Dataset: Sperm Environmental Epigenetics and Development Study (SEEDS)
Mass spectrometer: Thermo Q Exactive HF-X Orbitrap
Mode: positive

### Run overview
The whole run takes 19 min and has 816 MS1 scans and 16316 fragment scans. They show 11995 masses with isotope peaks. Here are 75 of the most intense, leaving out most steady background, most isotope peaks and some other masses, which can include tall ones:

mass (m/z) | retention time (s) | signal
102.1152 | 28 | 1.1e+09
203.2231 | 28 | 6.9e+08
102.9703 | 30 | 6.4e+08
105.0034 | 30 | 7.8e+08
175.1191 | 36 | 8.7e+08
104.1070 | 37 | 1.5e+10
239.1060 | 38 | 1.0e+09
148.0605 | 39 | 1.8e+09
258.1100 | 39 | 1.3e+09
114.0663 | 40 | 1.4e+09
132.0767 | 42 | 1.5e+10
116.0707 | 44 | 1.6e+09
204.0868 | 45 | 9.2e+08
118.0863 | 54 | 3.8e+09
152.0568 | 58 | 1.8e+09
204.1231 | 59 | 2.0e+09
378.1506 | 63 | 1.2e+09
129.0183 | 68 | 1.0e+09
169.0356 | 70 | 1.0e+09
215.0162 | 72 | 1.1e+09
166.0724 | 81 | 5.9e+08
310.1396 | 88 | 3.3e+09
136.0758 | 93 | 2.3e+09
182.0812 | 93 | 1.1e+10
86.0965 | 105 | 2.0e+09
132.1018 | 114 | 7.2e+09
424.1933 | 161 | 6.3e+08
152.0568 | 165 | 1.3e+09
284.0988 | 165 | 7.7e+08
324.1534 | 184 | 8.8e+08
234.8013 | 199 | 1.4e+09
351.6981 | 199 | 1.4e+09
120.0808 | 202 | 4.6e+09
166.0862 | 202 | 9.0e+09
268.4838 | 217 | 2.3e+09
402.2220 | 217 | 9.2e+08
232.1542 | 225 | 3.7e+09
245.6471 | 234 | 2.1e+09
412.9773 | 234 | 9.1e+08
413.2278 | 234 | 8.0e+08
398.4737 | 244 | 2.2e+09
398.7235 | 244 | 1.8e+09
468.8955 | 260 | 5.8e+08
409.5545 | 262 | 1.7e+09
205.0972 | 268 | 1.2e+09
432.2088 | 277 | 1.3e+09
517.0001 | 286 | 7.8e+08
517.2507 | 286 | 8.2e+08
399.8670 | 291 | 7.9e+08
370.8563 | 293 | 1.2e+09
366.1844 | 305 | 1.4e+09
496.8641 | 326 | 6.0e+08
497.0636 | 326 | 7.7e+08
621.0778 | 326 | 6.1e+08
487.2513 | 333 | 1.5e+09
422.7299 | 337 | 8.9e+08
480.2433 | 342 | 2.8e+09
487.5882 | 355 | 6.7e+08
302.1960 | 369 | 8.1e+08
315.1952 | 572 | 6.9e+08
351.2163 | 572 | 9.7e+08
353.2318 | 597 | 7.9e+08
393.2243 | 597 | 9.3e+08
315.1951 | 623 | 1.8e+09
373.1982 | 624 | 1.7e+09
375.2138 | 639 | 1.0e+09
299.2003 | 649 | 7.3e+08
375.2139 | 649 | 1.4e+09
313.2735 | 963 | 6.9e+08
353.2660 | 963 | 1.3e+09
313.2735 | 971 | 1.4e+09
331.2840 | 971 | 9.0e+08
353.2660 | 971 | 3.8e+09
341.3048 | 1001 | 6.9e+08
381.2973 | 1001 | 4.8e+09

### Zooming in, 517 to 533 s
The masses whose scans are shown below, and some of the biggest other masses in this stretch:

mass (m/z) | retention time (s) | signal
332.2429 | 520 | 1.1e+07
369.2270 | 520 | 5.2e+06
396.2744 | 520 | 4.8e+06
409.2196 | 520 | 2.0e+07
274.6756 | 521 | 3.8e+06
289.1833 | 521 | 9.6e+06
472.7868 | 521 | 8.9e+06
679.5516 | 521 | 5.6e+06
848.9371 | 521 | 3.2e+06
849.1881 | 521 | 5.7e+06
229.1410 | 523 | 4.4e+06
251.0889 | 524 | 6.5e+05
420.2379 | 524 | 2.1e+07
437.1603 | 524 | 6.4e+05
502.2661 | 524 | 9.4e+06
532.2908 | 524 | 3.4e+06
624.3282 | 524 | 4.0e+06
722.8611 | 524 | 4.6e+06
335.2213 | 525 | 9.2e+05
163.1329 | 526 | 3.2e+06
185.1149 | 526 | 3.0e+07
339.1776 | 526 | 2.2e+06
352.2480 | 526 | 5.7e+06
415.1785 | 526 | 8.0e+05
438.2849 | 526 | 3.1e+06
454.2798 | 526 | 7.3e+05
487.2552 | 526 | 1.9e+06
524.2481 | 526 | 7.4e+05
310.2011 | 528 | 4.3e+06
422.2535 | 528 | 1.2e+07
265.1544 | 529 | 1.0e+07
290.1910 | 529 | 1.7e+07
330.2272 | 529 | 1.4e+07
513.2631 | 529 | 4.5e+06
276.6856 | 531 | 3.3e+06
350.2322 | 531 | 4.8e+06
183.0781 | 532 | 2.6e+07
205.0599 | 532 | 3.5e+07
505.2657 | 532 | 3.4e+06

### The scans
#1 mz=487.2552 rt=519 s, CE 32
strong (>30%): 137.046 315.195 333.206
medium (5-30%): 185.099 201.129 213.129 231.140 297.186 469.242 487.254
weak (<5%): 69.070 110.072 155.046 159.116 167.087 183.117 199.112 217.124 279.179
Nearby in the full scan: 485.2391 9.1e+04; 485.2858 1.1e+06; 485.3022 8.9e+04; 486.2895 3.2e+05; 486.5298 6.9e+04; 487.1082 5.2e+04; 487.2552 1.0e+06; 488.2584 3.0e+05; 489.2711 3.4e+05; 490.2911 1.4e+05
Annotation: Ion C25H35N4O6+, likely [M+H]+ of C25H34N4O6; structure open. A better scan would help confirm this.
Peaks:
- m/z 487.254 C25H35N4O6+ (precursor)
- m/z 333.206 C20H29O4+
- m/z 315.195 C20H27O3+
- m/z 297.186 C20H25O2+
- m/z 201.129 C14H17O+
- m/z 137.046 C5H5N4O+
- m/z 110.072 C5H8N3+
- m/z 69.070 C5H9+

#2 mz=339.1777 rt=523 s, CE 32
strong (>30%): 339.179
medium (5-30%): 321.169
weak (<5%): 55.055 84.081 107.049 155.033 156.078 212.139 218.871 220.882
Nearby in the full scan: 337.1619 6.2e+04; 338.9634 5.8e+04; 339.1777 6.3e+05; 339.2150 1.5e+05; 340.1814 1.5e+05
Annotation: By mass alone: 107.049 C7H7O+, 84.081 C5H10N+, 55.055 C4H7+.

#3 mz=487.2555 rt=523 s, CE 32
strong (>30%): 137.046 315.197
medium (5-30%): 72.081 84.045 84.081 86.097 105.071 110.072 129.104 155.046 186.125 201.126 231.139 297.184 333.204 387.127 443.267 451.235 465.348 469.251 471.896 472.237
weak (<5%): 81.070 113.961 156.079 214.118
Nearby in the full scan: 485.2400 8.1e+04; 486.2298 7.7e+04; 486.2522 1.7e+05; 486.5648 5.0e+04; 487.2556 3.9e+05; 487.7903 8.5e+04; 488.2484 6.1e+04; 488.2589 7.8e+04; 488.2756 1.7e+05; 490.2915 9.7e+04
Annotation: Ion C25H35N4O6+, likely [M+H]+ of C25H34N4O6; structure open. A better scan would help confirm this.
Peaks:
- m/z 451.235 C25H31N4O4+
- m/z 443.267 C24H35N4O4+
- m/z 333.204 C18H27N3O3+•
- m/z 315.197 C20H27O3+
- m/z 231.139 C15H19O2+
- m/z 214.118 C9H16N3O3+
- m/z 155.046 C6H7N2O3+
- m/z 137.046 C5H5N4O+
- m/z 110.072 C5H8N3+
- m/z 105.071 C8H9+
- m/z 86.097 C5H12N+
- m/z 84.081 C5H10N+
- m/z 84.045 C4H6NO+
- m/z 81.070 C6H9+
- m/z 72.081 C4H10N+

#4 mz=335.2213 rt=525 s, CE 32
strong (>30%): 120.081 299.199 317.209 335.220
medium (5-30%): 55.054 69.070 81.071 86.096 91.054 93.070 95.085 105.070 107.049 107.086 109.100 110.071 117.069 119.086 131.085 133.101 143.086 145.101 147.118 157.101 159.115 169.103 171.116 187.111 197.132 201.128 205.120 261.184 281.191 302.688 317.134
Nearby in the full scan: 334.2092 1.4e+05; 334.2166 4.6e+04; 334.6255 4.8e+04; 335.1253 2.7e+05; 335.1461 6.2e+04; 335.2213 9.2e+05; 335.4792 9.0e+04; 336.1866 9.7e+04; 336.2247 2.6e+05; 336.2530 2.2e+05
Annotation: Precursor loses 2 H2O to 299.199. By mass alone: 145.101 C11H13+, 143.086 C11H11+, 133.101 C10H13+, 120.081 C8H10N+, 119.086 C9H11+, 117.069 C9H9+, 107.086 C8H11+, 107.049 C7H7O+, 105.070 C8H9+, 95.085 C7H11+, 93.070 C7H9+, 86.096 C5H12N+, 81.071 C6H9+, 69.070 C5H9+, 55.054 C4H7+.

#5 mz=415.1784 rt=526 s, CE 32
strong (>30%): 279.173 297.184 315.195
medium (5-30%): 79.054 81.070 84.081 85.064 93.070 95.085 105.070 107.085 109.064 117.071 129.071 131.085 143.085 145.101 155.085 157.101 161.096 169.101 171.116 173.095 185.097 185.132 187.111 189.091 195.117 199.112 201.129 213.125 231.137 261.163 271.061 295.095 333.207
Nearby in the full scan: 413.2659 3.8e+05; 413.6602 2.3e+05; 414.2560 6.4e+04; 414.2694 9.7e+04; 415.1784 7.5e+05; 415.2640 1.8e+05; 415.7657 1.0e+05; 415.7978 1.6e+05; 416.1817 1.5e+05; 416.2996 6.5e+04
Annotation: By mass alone: 169.101 C13H13+, 157.101 C12H13+, 155.085 C12H11+, 145.101 C11H13+, 143.085 C11H11+, 107.085 C8H11+, 105.070 C8H9+, 95.085 C7H11+, 93.070 C7H9+, 84.081 C5H10N+, 81.070 C6H9+, 79.054 C6H7+.

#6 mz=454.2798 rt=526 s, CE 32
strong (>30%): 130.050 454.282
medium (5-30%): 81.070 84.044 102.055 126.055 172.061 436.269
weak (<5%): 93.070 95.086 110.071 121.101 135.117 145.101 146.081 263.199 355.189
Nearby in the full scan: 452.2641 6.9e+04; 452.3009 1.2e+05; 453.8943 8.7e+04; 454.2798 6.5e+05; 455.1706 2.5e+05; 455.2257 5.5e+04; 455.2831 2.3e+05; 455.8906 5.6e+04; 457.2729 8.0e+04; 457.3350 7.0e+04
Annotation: Best ion formula, uncertain: C24H40NO7+.
Peaks:
- m/z 454.282 C24H40NO7+ (precursor)
- m/z 436.269 C24H38NO6+
- m/z 172.061 C7H10NO4+
- m/z 146.081 C6H12NO3+
- m/z 130.050 C5H8NO3+
- m/z 126.055 C6H8NO2+
- m/z 102.055 C4H8NO2+
- m/z 93.070 C7H9+
- m/z 84.044 C4H6NO+
- m/z 81.070 C6H9+

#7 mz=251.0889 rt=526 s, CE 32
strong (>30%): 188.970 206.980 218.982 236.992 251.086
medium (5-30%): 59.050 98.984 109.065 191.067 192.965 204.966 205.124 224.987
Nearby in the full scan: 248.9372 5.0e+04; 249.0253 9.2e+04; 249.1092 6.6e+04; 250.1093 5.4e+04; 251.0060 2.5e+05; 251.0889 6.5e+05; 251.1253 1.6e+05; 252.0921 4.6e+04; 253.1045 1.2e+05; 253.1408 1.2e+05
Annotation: Precursor loses C2H4O2 to 191.067. By mass alone: 109.065 C7H9O+, 59.050 C3H7O+.

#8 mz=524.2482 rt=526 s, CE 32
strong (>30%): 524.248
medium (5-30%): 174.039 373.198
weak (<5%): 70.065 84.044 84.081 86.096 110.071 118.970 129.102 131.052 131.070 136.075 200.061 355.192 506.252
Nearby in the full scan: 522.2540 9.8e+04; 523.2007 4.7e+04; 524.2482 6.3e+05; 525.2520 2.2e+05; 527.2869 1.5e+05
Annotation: Ion C25H35N5NaO6+, likely [M+Na]+ of C25H35N5O6; structure open. This ion alone may not settle the call.
Peaks:
- m/z 524.248 C25H35N5NaO6+ (precursor)
- m/z 174.039 C5H5N5NaO+
- m/z 136.075 C8H10NO+
- m/z 131.070 C6H11O3+
- m/z 129.102 C6H13N2O+
- m/z 110.071 C5H8N3+
- m/z 86.096 C5H12N+
- m/z 84.081 C5H10N+
- m/z 84.044 C4H6NO+
- m/z 70.065 C4H8N+

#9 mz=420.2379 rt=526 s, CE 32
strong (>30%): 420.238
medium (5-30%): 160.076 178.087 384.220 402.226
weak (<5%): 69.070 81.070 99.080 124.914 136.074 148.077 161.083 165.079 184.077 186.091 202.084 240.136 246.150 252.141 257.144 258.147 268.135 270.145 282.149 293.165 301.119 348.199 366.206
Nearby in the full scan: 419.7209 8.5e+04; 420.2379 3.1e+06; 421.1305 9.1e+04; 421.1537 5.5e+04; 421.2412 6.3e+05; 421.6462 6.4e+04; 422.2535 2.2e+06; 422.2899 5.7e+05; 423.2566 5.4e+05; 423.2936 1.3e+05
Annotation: Composition C23H34NO6+; not identified further.
Peaks:
- m/z 420.238 C23H34NO6+ (precursor)
- m/z 366.206 C23H28NO3+
- m/z 240.136 C13H20O4+•
- m/z 186.091 C12H12NO+
- m/z 184.077 C12H10NO+
- m/z 178.087 C10H12NO2+
- m/z 165.079 C9H11NO2+•
- m/z 161.083 C10H11NO+•
- m/z 160.076 C10H10NO+
- m/z 99.080 C6H11O+
- m/z 81.070 C6H9+
- m/z 69.070 C5H9+

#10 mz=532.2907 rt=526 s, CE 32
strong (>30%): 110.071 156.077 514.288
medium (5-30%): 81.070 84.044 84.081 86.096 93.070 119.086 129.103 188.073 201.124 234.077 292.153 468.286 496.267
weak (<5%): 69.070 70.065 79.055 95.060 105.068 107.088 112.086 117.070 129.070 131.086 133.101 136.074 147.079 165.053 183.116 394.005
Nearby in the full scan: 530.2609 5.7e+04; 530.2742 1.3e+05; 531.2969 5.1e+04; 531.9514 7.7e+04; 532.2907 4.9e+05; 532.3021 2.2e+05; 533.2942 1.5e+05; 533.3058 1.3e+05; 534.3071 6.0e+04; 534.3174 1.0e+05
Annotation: Best ion formula, uncertain: C29H42NO8+. This ion alone may not settle the call.

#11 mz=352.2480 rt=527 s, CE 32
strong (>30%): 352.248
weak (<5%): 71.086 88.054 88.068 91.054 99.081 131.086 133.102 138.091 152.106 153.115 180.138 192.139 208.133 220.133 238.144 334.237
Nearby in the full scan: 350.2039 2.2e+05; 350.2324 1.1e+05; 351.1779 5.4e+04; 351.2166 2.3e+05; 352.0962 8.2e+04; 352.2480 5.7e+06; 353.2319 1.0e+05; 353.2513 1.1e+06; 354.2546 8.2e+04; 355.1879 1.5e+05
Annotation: Composition C20H34NO4+; not identified further.
Peaks:
- m/z 352.248 C20H34NO4+ (precursor)
- m/z 334.237 C20H32NO3+
- m/z 238.144 C13H20NO3+
- m/z 220.133 C13H18NO2+
- m/z 208.133 C12H18NO2+
- m/z 192.139 C12H18NO+
- m/z 180.138 C11H18NO+
- m/z 152.106 C9H14NO+
- m/z 138.091 C8H12NO+
- m/z 133.102 C10H13+
- m/z 131.086 C10H11+
- m/z 99.081 C6H11O+
- m/z 91.054 C7H7+
- m/z 71.086 C5H11+

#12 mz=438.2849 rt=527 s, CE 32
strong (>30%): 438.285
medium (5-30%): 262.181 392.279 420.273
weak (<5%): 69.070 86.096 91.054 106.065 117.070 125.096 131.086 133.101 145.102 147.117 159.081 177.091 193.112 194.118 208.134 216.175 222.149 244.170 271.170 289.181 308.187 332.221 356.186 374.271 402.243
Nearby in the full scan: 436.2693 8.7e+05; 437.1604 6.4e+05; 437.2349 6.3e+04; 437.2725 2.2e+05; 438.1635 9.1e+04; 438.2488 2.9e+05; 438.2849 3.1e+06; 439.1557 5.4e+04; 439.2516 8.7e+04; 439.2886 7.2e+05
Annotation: Ion C24H40NO6+, likely [M+H]+ of C24H39NO6; structure open.
Peaks:
- m/z 438.285 C24H40NO6+ (precursor)
- m/z 392.279 C23H38NO4+
- m/z 332.221 C20H30NO3+
- m/z 289.181 C18H25O3+
- m/z 262.181 C16H24NO2+
- m/z 244.170 C16H22NO+
- m/z 222.149 C13H20NO2+
- m/z 216.175 C15H22N+
- m/z 208.134 C12H18NO2+
- m/z 194.118 C11H16NO2+
- m/z 177.091 C11H13O2+
- m/z 159.081 C11H11O+
- m/z 147.117 C11H15+
- m/z 145.102 C11H13+
- m/z 133.101 C10H13+
- m/z 131.086 C10H11+
- m/z 125.096 C8H13O+
- m/z 117.070 C9H9+
- m/z 106.065 C7H8N+
- m/z 91.054 C7H7+
- m/z 86.096 C5H12N+
- m/z 69.070 C5H9+

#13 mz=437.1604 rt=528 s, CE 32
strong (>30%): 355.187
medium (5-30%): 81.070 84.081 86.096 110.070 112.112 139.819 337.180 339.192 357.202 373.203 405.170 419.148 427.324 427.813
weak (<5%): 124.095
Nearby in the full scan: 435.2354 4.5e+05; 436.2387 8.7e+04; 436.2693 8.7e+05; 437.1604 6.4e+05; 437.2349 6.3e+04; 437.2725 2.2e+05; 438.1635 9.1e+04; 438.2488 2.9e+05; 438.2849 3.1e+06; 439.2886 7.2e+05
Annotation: By mass alone: 112.112 C7H14N+, 86.096 C5H12N+, 84.081 C5H10N+, 81.070 C6H9+.

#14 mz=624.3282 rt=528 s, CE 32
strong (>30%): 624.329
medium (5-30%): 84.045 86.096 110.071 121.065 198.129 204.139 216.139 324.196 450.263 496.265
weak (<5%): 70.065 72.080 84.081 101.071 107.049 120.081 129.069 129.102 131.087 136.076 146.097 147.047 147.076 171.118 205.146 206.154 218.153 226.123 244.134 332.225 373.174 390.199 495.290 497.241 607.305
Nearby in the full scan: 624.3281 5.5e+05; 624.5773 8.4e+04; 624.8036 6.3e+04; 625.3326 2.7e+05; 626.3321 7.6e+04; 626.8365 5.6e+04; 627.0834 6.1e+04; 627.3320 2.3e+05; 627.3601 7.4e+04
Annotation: Candidate ion formulas, none certain: C34H46N3O8+ 0.65. If C34H46N3O8+: assigned ions: 496.265 C24H38N3O8+, 450.263 C28H36NO4+, 324.196 C21H26NO2+, 244.134 C15H18NO2+, 226.123 C15H16NO+, 216.139 C14H18NO+, 206.154 C13H20NO+, 204.139 C13H18NO+, 198.129 C14H16N+, 171.118 C13H15+, 147.076 C5H11N2O3+, 146.097 C10H12N+, 136.076 C8H10NO+, 129.102 C6H13N2O+, 121.065 C8H9O+, 120.081 C8H10N+, 110.071 C5H8N3+, 107.049 C7H7O+, 101.071 C4H9N2O+, 86.096 C5H12N+, 84.081 C5H10N+, 84.045 C4H6NO+, 72.080 C4H10N+, 70.065 C4H8N+.

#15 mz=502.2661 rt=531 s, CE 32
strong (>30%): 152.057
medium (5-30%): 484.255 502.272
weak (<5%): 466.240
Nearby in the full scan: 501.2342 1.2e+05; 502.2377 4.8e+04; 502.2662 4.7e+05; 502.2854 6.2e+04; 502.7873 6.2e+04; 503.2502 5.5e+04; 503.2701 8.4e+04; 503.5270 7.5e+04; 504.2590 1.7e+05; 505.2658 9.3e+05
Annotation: Comes out with scan 8, and the two masses fit one molecule, C25H35N5O6, as [M+Na]+ there and [M+H]+ here. That would make the ion C25H36N5O6+.
Ranked candidates for C25H35N5O6 [M+H]+:
- O=C(CCCC=CCC1C(=O)CC(O)C1C=CC(O)CCCCCO)Nc1nc2[nH]cnc2c(=O)[nH]1 (in silico), p=12%
- other, p=88%
Peaks:
- m/z 502.272 C25H36N5O6+ (precursor)
- m/z 484.255 C25H34N5O5+
- m/z 152.057 C5H6N5O+

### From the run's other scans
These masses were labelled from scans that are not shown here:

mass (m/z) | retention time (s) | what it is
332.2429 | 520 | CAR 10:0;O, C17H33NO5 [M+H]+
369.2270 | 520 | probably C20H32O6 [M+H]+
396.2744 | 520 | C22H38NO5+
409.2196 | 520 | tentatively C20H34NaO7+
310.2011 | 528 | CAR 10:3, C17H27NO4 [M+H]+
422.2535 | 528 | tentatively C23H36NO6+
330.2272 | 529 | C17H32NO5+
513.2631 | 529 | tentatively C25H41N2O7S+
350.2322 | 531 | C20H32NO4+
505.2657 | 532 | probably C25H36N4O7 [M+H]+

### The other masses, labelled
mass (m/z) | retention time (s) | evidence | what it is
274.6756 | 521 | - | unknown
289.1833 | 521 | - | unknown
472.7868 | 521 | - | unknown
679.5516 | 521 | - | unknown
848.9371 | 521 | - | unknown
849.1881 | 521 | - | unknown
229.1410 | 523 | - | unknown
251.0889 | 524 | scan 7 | unknown
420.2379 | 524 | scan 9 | C23H34NO6+
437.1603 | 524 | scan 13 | unknown
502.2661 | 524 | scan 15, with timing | probably [M+H]+ of the molecule that gives 524.2481 (C25H35N5O6)
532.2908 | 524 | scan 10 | tentatively C29H42NO8+
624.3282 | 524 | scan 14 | unknown
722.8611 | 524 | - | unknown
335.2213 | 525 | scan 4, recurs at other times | unknown (perhaps background, or a peak's tail)
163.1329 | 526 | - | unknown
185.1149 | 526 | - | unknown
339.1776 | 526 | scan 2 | unknown
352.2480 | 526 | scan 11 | C20H34NO4+
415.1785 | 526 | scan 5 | unknown
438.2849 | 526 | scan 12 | probably C24H39NO6 [M+H]+
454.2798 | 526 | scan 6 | tentatively C24H40NO7+
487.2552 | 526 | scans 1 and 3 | probably C25H34N4O6 [M+H]+
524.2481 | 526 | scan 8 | probably C25H35N5O6 [M+Na]+
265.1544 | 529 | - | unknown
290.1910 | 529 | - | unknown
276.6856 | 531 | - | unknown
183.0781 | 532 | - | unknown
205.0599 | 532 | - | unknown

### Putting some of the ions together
- At 526 s, 2 masses probably come from one molecule, C25H35N5O6: 524.2481 [M+Na]+ and 502.2661 [M+H]+.